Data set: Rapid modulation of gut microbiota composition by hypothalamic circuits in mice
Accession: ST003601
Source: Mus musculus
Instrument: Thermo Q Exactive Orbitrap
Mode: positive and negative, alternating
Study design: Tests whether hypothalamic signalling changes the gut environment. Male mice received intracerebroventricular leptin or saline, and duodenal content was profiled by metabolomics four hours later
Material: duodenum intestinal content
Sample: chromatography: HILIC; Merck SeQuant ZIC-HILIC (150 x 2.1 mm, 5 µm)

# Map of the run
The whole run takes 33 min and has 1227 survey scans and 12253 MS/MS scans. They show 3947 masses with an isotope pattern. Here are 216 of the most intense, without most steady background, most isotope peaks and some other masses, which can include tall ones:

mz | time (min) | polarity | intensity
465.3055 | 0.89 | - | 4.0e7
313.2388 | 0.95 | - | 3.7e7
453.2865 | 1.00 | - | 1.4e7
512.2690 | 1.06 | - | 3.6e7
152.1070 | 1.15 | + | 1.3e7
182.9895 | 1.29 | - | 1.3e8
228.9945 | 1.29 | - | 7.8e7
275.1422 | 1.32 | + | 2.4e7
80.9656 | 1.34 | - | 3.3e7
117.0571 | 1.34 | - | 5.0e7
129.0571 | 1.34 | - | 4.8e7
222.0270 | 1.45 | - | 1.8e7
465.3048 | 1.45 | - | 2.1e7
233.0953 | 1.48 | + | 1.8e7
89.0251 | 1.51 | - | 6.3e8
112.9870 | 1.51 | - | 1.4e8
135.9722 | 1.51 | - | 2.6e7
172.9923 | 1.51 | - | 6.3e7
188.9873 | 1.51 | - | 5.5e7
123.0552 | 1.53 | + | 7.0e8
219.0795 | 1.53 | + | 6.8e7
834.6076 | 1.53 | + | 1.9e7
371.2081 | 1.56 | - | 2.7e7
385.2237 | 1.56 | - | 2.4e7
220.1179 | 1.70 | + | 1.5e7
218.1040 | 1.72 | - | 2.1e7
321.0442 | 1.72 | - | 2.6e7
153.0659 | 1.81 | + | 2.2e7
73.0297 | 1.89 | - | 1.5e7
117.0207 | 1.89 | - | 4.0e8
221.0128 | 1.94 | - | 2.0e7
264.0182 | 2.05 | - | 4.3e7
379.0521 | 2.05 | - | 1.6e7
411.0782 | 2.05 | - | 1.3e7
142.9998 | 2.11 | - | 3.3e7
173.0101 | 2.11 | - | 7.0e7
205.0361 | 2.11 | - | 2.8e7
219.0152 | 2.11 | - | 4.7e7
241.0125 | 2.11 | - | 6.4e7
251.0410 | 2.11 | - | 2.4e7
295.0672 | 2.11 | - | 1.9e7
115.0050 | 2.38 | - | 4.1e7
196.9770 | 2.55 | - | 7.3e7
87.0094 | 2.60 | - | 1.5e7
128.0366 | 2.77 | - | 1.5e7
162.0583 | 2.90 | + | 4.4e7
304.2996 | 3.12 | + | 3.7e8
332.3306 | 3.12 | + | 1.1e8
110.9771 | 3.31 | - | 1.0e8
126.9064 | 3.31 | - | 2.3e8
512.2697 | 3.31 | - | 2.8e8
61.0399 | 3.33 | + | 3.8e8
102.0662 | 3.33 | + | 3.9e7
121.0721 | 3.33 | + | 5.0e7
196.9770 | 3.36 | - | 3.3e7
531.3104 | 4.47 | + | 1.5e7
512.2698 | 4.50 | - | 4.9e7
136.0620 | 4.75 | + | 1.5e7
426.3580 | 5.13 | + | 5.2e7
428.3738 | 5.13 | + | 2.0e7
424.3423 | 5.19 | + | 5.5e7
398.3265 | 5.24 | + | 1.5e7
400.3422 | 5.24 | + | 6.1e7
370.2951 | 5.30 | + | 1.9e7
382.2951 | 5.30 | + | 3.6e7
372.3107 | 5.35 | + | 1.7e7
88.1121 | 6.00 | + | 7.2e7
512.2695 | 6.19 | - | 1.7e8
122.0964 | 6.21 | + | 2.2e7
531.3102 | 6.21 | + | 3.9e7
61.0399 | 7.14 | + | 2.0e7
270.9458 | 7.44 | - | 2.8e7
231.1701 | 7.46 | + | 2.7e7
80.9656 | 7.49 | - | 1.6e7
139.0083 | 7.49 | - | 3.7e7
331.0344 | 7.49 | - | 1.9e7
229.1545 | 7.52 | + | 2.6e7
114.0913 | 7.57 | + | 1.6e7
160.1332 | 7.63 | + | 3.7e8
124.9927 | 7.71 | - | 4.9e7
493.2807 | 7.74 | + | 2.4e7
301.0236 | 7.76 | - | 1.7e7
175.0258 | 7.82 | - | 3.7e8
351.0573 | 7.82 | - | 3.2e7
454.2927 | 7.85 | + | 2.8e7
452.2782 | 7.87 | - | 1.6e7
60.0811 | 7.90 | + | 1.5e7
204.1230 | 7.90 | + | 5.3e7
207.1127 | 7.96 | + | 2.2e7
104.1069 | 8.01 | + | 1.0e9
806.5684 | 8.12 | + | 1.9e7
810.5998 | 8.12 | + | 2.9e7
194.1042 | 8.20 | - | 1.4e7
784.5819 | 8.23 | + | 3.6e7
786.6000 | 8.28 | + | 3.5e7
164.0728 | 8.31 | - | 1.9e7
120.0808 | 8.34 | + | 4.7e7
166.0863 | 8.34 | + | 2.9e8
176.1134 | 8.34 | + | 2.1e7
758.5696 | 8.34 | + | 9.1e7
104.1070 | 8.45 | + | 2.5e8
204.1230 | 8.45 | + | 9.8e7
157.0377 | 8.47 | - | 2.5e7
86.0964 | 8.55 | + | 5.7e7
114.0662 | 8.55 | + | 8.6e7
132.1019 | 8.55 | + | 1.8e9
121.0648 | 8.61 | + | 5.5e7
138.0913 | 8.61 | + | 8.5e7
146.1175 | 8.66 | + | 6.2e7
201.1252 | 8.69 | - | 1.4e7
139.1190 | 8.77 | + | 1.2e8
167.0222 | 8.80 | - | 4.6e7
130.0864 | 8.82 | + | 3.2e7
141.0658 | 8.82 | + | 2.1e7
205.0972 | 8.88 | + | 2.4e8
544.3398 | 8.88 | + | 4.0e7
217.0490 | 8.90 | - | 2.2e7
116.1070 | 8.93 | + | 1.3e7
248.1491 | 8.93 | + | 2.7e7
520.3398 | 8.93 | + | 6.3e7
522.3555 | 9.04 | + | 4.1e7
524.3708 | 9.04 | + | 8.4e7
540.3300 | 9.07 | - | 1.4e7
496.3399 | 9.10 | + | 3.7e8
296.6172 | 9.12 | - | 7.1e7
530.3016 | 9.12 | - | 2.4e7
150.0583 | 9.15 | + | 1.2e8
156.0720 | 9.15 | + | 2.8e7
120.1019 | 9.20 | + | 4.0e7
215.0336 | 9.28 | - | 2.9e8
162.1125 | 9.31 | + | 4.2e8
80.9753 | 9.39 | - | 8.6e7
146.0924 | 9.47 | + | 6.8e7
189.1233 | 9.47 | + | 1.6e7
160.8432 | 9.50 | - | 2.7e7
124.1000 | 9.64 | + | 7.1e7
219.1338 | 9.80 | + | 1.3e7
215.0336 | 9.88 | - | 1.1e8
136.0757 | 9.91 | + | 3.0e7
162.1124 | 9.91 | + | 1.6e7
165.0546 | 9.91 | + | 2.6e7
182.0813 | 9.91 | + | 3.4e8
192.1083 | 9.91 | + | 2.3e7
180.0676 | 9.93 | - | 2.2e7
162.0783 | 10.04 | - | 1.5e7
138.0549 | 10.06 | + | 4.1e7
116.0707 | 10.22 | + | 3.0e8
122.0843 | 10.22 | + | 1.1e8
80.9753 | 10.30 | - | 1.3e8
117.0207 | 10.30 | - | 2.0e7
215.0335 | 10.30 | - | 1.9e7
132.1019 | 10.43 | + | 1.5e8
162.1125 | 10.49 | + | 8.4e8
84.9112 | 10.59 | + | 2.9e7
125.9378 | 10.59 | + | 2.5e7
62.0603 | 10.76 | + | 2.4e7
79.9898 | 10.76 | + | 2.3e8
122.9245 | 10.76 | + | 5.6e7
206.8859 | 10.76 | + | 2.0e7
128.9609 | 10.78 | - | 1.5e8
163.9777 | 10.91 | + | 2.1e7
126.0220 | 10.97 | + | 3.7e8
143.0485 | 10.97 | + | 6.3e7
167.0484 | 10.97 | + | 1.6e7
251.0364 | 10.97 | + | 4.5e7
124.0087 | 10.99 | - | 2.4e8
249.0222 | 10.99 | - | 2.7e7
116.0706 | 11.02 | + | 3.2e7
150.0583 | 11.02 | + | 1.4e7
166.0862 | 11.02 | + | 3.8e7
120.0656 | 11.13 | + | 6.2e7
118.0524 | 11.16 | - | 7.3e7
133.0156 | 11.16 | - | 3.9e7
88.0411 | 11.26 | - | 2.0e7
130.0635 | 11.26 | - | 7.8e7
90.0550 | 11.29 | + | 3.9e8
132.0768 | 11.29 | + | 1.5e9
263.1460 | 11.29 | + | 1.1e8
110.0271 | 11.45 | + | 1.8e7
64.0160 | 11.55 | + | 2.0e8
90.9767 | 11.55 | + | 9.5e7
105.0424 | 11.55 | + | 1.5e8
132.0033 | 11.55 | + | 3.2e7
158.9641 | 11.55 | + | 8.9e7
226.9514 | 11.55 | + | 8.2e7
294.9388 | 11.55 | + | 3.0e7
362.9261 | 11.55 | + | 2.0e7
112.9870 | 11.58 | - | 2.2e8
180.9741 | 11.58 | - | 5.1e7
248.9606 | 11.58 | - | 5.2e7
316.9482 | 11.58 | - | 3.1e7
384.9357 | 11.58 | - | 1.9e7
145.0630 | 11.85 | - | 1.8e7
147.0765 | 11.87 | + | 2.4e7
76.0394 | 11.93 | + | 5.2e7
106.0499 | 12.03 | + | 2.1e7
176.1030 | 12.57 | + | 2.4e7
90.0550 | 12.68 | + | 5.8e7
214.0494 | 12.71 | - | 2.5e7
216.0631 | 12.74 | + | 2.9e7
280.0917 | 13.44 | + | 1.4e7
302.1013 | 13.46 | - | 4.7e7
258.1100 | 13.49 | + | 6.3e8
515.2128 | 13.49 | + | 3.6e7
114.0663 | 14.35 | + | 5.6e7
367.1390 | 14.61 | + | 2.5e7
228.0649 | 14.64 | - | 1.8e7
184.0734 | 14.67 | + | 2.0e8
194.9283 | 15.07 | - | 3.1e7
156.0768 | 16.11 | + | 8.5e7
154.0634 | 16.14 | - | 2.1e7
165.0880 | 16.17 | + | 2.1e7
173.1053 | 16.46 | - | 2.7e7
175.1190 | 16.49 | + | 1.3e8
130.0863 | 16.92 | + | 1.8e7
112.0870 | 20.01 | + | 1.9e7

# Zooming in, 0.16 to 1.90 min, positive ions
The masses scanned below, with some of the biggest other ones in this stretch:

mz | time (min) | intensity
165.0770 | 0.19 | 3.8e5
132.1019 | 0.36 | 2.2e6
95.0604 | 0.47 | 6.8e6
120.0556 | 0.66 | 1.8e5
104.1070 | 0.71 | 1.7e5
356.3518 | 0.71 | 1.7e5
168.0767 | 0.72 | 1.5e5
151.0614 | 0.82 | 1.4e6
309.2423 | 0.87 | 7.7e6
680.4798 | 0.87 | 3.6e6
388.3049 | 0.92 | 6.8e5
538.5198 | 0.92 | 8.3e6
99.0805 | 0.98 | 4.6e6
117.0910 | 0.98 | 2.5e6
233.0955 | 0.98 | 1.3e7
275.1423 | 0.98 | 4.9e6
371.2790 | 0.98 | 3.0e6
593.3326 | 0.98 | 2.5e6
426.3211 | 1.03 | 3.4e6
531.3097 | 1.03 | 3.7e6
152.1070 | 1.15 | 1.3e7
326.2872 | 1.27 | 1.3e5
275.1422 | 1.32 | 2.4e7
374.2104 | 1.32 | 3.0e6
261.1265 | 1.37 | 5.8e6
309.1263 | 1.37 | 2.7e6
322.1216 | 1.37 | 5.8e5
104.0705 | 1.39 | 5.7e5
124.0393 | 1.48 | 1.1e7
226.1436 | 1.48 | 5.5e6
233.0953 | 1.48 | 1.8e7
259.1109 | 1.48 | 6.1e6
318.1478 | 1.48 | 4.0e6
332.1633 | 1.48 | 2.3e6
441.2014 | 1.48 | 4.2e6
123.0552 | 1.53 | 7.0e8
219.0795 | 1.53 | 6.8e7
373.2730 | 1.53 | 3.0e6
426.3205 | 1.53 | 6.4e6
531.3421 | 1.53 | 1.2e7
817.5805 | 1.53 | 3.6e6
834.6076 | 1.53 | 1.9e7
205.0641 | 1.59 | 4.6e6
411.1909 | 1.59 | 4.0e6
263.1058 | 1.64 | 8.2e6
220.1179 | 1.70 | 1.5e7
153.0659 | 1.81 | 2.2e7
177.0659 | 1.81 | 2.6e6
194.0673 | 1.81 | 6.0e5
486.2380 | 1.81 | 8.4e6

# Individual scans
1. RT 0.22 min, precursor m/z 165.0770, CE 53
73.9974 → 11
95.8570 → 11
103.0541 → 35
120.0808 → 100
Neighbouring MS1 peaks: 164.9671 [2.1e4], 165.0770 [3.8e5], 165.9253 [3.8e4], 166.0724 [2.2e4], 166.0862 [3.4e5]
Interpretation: Ion formula probably C7H9N4O+. A better scan would help confirm this. Much of the strong signal is not assigned to this ion.

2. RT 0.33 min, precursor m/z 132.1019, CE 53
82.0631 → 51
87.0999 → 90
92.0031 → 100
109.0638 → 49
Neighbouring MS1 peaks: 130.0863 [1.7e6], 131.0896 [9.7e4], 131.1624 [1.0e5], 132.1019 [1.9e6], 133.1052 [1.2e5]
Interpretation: Ion formula probably C6H14NO2+. Much of the strong signal is not assigned to this ion.

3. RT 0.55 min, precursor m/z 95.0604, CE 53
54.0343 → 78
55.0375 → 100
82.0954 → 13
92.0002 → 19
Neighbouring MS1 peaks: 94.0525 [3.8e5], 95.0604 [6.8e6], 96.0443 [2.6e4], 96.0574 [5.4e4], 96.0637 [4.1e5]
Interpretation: The ion is C5H7N2+. Much of the strong signal is not assigned to this ion.

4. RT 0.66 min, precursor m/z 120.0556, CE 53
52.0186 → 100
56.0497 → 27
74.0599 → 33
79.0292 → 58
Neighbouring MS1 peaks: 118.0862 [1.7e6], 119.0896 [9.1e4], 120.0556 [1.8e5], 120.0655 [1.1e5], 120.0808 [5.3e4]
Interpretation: The ion is C6H6N3+.
Peaks: 79.0292: C4H3N2+ (loss of C2H3N); 52.0186: C3H2N+ (loss of C3H4N2)

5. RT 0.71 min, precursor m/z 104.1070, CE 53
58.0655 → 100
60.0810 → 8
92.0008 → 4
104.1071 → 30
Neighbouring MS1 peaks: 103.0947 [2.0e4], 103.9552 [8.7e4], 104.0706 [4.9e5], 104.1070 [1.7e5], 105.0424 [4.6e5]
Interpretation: The ion is C5H14NO+.
Peaks: 104.1071: precursor; 60.0810: C3H10N+ (loss of C2H4O); 58.0655: C3H8N+ (loss of C2H6O)

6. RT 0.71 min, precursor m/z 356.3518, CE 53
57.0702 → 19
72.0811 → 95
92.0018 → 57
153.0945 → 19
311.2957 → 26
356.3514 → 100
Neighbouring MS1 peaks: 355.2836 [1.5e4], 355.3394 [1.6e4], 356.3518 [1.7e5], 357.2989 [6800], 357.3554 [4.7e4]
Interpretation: Likely formula C22H45NO2 ([M+H]+, ion C22H46NO2+).
Peaks: 356.3514: precursor; 311.2957: C20H39O2+ (loss of C2H7N); 72.0811: C4H10N+; 57.0702: C4H9+
Ranked candidates for C22H45NO2 [M+H]+: 2-(dimethylamino)ethyl octadecanoate, CCCCCCCCCCCCCCCCCC(=O)OCCN(C)C: 0.12; 1-(dimethylamino)ethyl octadecanoate, CCCCCCCCCCCCCCCCCC(=O)OC(C)N(C)C: 0.07; other: 0.81

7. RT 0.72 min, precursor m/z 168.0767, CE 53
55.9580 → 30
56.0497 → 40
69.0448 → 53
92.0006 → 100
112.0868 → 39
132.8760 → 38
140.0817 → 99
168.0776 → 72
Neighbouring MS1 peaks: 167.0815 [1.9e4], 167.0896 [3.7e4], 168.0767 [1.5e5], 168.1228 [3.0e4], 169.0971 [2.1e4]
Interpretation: The ion is C7H10N3O2+.
Peaks: 168.0776: precursor; 140.0817: C6H10N3O+ (loss of CO); 112.0868: C5H10N3+ (loss of C2O2); 92.0006: C4N2O+•; 69.0448: C3H5N2+ (loss of C4H5NO2); 56.0497: C3H6N+ (loss of C4H4N2O2)

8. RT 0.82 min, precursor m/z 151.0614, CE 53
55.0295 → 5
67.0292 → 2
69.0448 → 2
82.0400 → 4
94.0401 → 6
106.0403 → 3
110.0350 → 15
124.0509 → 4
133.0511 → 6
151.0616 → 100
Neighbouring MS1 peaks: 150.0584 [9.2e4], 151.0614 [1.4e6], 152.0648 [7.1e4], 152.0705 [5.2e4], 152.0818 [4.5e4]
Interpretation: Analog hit: Hypoxanthine | O=c1[nH]cnc2[nH]cnc12 | [M+H]+ | delta +14.0157 | +CH2. Ion C6H7N4O+, neutral C6H6N4O. Suggests one more CH2 (methylated form or homolog). The formula is firmer than the structure.
Peaks: 151.0616: precursor; 133.0511: C6H5N4+ (loss of H2O); 124.0509: C5H6N3O+ (loss of HCN); 110.0350: C4H4N3O+ (loss of C2H3N); 106.0403: C5H4N3+ (loss of CH3NO); 94.0401: C4H4N3+ (loss of C2H3NO); 82.0400: C3H4N3+ (loss of C3H3NO); 69.0448: C3H5N2+ (loss of C3H2N2O); 67.0292: C3H3N2+ (loss of C3H4N2O); 55.0295: C2H3N2+ (loss of C4H4N2O)

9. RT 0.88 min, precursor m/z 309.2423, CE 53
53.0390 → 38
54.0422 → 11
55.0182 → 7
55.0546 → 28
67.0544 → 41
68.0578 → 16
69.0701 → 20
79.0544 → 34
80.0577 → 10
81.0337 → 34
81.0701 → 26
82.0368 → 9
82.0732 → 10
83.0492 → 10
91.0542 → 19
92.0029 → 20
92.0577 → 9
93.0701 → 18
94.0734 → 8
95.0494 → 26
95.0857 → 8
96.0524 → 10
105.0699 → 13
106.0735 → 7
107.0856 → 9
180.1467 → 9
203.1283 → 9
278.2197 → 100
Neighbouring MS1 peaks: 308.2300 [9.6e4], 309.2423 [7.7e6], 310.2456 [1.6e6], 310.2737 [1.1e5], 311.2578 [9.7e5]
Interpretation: The ion is C19H33O3+.
Peaks: 107.0856: C8H11+; 105.0699: C8H9+; 95.0857: C7H11+; 95.0494: C6H7O+; 93.0701: C7H9+; 91.0542: C7H7+; 83.0492: C5H7O+; 81.0701: C6H9+; 81.0337: C5H5O+; 79.0544: C6H7+; 69.0701: C5H9+; 67.0544: C5H7+; 55.0546: C4H7+; 55.0182: C3H3O+; 53.0390: C4H5+

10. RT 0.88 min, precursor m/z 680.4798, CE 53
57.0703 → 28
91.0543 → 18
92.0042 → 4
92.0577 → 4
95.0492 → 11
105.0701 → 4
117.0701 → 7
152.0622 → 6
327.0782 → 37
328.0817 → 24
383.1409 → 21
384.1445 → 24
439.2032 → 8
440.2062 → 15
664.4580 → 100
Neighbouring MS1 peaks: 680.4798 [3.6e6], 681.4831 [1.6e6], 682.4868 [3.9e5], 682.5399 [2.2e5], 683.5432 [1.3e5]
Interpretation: Ion formula probably C42H67NO4P+.

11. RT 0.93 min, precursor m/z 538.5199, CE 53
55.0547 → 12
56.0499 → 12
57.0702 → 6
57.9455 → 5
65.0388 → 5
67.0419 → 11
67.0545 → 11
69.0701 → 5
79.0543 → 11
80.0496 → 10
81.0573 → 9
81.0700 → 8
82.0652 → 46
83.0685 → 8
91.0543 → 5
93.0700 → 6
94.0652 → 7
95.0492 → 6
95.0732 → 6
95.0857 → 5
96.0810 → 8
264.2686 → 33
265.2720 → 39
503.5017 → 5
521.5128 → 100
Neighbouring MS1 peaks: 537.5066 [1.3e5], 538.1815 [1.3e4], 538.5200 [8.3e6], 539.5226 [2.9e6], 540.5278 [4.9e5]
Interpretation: The ion is C34H68NO3+.
Peaks: 264.2686: C18H34N+; 96.0810: C6H10N+; 95.0857: C7H11+; 95.0492: C6H7O+; 94.0652: C6H8N+; 93.0700: C7H9+; 91.0543: C7H7+; 82.0652: C5H8N+; 81.0700: C6H9+; 80.0496: C5H6N+; 79.0543: C6H7+; 69.0701: C5H9+; 67.0545: C5H7+; 65.0388: C5H5+; 57.0702: C4H9+; 56.0499: C3H6N+; 55.0547: C4H7+

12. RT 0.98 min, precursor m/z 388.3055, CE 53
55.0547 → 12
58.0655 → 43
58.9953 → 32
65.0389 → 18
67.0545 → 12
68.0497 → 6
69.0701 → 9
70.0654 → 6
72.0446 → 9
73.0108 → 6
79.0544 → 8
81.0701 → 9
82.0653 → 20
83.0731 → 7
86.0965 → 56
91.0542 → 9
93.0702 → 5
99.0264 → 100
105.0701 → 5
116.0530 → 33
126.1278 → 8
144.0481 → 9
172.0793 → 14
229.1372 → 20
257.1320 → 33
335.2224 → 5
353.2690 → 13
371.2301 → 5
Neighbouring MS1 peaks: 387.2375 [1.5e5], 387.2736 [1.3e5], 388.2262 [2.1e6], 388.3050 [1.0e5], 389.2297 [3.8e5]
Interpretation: The ion is C21H42NO5+. This ion alone may not settle the call. The spectrum may be mixed.

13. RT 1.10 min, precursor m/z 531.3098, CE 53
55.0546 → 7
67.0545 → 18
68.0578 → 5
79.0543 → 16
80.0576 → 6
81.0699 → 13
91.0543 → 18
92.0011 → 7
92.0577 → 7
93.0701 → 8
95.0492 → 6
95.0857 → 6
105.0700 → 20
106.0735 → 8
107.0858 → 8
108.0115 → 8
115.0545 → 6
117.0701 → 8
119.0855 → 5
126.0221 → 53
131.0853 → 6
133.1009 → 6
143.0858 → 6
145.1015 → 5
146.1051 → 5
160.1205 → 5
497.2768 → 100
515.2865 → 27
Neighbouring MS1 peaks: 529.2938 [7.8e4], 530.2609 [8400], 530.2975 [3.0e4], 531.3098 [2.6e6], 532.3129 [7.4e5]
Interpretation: Small ions: 145.1015 C11H13+, 143.0858 C11H11+, 133.1009 C10H13+, 131.0853 C10H11+, 117.0701 C9H9+, 115.0545 C9H7+, 107.0858 C8H11+, 105.0700 C8H9+, 95.0857 C7H11+, 95.0492 C6H7O+, 93.0701 C7H9+, 91.0543 C7H7+, 81.0699 C6H9+, 79.0543 C6H7+, 67.0545 C5H7+, 55.0546 C4H7+. Commonly read as 91.0543 (benzyl or tropylium), though other structures fit. No confident formula. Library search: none.

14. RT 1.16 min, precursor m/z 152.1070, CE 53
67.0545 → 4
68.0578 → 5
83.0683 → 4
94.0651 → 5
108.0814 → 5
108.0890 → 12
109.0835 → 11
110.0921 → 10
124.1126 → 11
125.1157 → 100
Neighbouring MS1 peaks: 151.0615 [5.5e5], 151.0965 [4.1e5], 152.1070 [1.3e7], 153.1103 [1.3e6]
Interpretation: The ion is C9H14NO+. A better scan would help confirm this. Much of the strong signal is not assigned to this ion.

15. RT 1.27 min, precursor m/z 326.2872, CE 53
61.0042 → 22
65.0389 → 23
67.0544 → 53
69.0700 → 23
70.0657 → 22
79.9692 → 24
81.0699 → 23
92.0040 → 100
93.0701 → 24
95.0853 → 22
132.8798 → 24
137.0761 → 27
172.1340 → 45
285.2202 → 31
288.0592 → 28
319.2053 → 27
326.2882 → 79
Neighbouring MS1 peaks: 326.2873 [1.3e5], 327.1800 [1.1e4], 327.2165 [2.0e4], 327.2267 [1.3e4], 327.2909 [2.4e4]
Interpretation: The ion is C20H40NS+. A better scan would help confirm this. Much of the strong signal is not assigned to this ion.

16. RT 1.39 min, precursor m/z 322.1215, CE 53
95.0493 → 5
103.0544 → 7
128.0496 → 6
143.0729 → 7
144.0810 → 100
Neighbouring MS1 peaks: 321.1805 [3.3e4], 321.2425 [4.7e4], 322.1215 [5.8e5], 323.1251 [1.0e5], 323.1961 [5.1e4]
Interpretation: Small ions: 144.0810 C10H10N+, 128.0496 C9H6N+, 103.0544 C8H7+. Formula candidates: C15H20N3O3S+, score 0.46. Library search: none.

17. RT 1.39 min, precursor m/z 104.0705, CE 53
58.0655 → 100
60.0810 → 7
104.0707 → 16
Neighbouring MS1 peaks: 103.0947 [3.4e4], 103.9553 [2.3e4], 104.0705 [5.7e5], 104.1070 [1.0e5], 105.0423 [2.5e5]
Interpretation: Likely formula C4H9NO2 ([M+H]+, ion C4H10NO2+).
Peaks: 104.0707: precursor; 60.0810: C3H10N+ (loss of CO2); 58.0655: C3H8N+ (loss of CH2O2)
Ranked candidates for C4H9NO2 [M+H]+: Dimethylglycine, CN(C)CC(=O)O: 0.27; N-Ethylglycine, CCNCC(=O)O: 0.05; 2-aminobutyric acid, CCC(N)C(=O)O: 0.04; other: 0.64

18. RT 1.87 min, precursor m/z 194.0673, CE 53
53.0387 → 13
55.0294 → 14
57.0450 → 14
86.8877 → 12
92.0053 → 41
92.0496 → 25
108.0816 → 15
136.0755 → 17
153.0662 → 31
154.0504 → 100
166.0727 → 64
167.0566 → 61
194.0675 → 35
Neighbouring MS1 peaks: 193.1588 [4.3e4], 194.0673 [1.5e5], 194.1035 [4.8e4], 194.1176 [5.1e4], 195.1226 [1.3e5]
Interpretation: Ion formula probably C7H8N5O2+. The call may need more than this one scan.
Peaks: 194.0675: precursor; 167.0566: C6H7N4O2+ (loss of HCN); 166.0727: C6H8N5O+ (loss of CO); 136.0755: C6H8N4+•; 57.0450: C2H5N2+ (loss of C5H3N3O2); 55.0294: C2H3N2+ (loss of C5H5N3O2); 53.0387: C4H5+ (loss of C3H3N5O2)
Ranked candidates for C7H7N5O2 [M+H]+: Cn1c(NC=O)nc2nc[nH]c2c1=O (in silico): 0.08; N-(9-methyl-6-oxo-1H-purin-2-yl)formamide, Cn1cnc2c(=O)[nH]c(NC=O)nc21: 0.04; CN(C=O)c1nc2nc[nH]c2c(=O)[nH]1 (in silico): 0.04; other: 0.84

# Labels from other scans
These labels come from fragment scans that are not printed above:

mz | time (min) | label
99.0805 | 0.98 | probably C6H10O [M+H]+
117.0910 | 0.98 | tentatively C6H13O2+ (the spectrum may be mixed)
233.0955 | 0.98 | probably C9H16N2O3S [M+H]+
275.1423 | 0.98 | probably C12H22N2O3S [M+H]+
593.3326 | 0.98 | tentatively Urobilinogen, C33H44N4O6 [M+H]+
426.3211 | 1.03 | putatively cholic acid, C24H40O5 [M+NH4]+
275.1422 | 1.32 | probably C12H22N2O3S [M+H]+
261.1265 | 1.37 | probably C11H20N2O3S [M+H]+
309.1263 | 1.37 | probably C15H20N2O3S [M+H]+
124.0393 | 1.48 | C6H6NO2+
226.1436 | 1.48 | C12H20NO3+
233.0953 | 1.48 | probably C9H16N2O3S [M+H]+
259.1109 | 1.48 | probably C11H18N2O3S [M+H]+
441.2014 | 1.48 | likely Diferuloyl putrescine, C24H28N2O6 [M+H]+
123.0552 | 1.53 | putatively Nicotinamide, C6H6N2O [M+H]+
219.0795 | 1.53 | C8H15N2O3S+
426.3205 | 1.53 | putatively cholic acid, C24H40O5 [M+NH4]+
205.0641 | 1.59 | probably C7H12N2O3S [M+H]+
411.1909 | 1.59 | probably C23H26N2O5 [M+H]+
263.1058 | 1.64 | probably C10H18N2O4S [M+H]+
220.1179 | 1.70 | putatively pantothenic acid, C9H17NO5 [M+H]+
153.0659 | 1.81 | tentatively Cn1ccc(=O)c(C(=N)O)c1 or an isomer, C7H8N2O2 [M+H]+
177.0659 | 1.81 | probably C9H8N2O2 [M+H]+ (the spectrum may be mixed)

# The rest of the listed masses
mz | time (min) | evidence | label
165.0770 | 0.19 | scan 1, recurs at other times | tentatively C7H9N4O+ (the spectrum may be mixed) (perhaps background, or a peak's tail)
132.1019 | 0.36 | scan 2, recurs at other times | tentatively C6H14NO2+ (the spectrum may be mixed) (perhaps background, or a peak's tail)
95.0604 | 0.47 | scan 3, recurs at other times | probably C5H7N2+ (the spectrum may be mixed) (perhaps background, or a peak's tail)
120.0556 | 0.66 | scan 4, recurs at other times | C6H6N3+ (perhaps background, or a peak's tail)
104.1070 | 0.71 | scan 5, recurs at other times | C5H14NO+ (perhaps background, or a peak's tail)
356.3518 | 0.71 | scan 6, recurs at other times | probably C22H45NO2 [M+H]+ (perhaps background, or a peak's tail)
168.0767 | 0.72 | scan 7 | C7H10N3O2+
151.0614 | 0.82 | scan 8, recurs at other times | probably C6H6N4O [M+H]+ (perhaps background, or a peak's tail)
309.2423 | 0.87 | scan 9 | C19H33O3+
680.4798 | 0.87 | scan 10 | tentatively C42H67NO4P+
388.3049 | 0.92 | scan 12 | probably C21H42NO5+ (the spectrum may be mixed)
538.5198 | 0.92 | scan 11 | C34H68NO3+
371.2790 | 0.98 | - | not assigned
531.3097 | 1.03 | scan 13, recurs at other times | not assigned (perhaps background, or a peak's tail)
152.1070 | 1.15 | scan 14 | probably C9H14NO+ (the spectrum may be mixed)
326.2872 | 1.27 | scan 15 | probably C20H40NS+ (the spectrum may be mixed)
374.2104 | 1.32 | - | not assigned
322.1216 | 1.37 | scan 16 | not assigned
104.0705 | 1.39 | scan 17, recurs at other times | probably C4H9NO2 [M+H]+ (perhaps background, or a peak's tail)
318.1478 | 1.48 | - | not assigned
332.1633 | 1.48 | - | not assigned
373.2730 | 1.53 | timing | probably [M+H-2H2O]+ of the molecule that gives 426.3205 (putatively cholic acid)
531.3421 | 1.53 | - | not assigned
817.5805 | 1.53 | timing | probably [2M+H]+ of the molecule that gives 426.3205 (putatively cholic acid)
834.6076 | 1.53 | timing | probably [2M+NH4]+ of the molecule that gives 426.3205 (putatively cholic acid)
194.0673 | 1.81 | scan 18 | tentatively C7H8N5O2+
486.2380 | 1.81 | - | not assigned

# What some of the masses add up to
- At 1.53 min, 4 masses probably come from one molecule, putatively cholic acid (C24H40O5): 426.3205 [M+NH4]+, 373.2730 [M+H-2H2O]+, 817.5805 [2M+H]+ and 834.6076 [2M+NH4]+.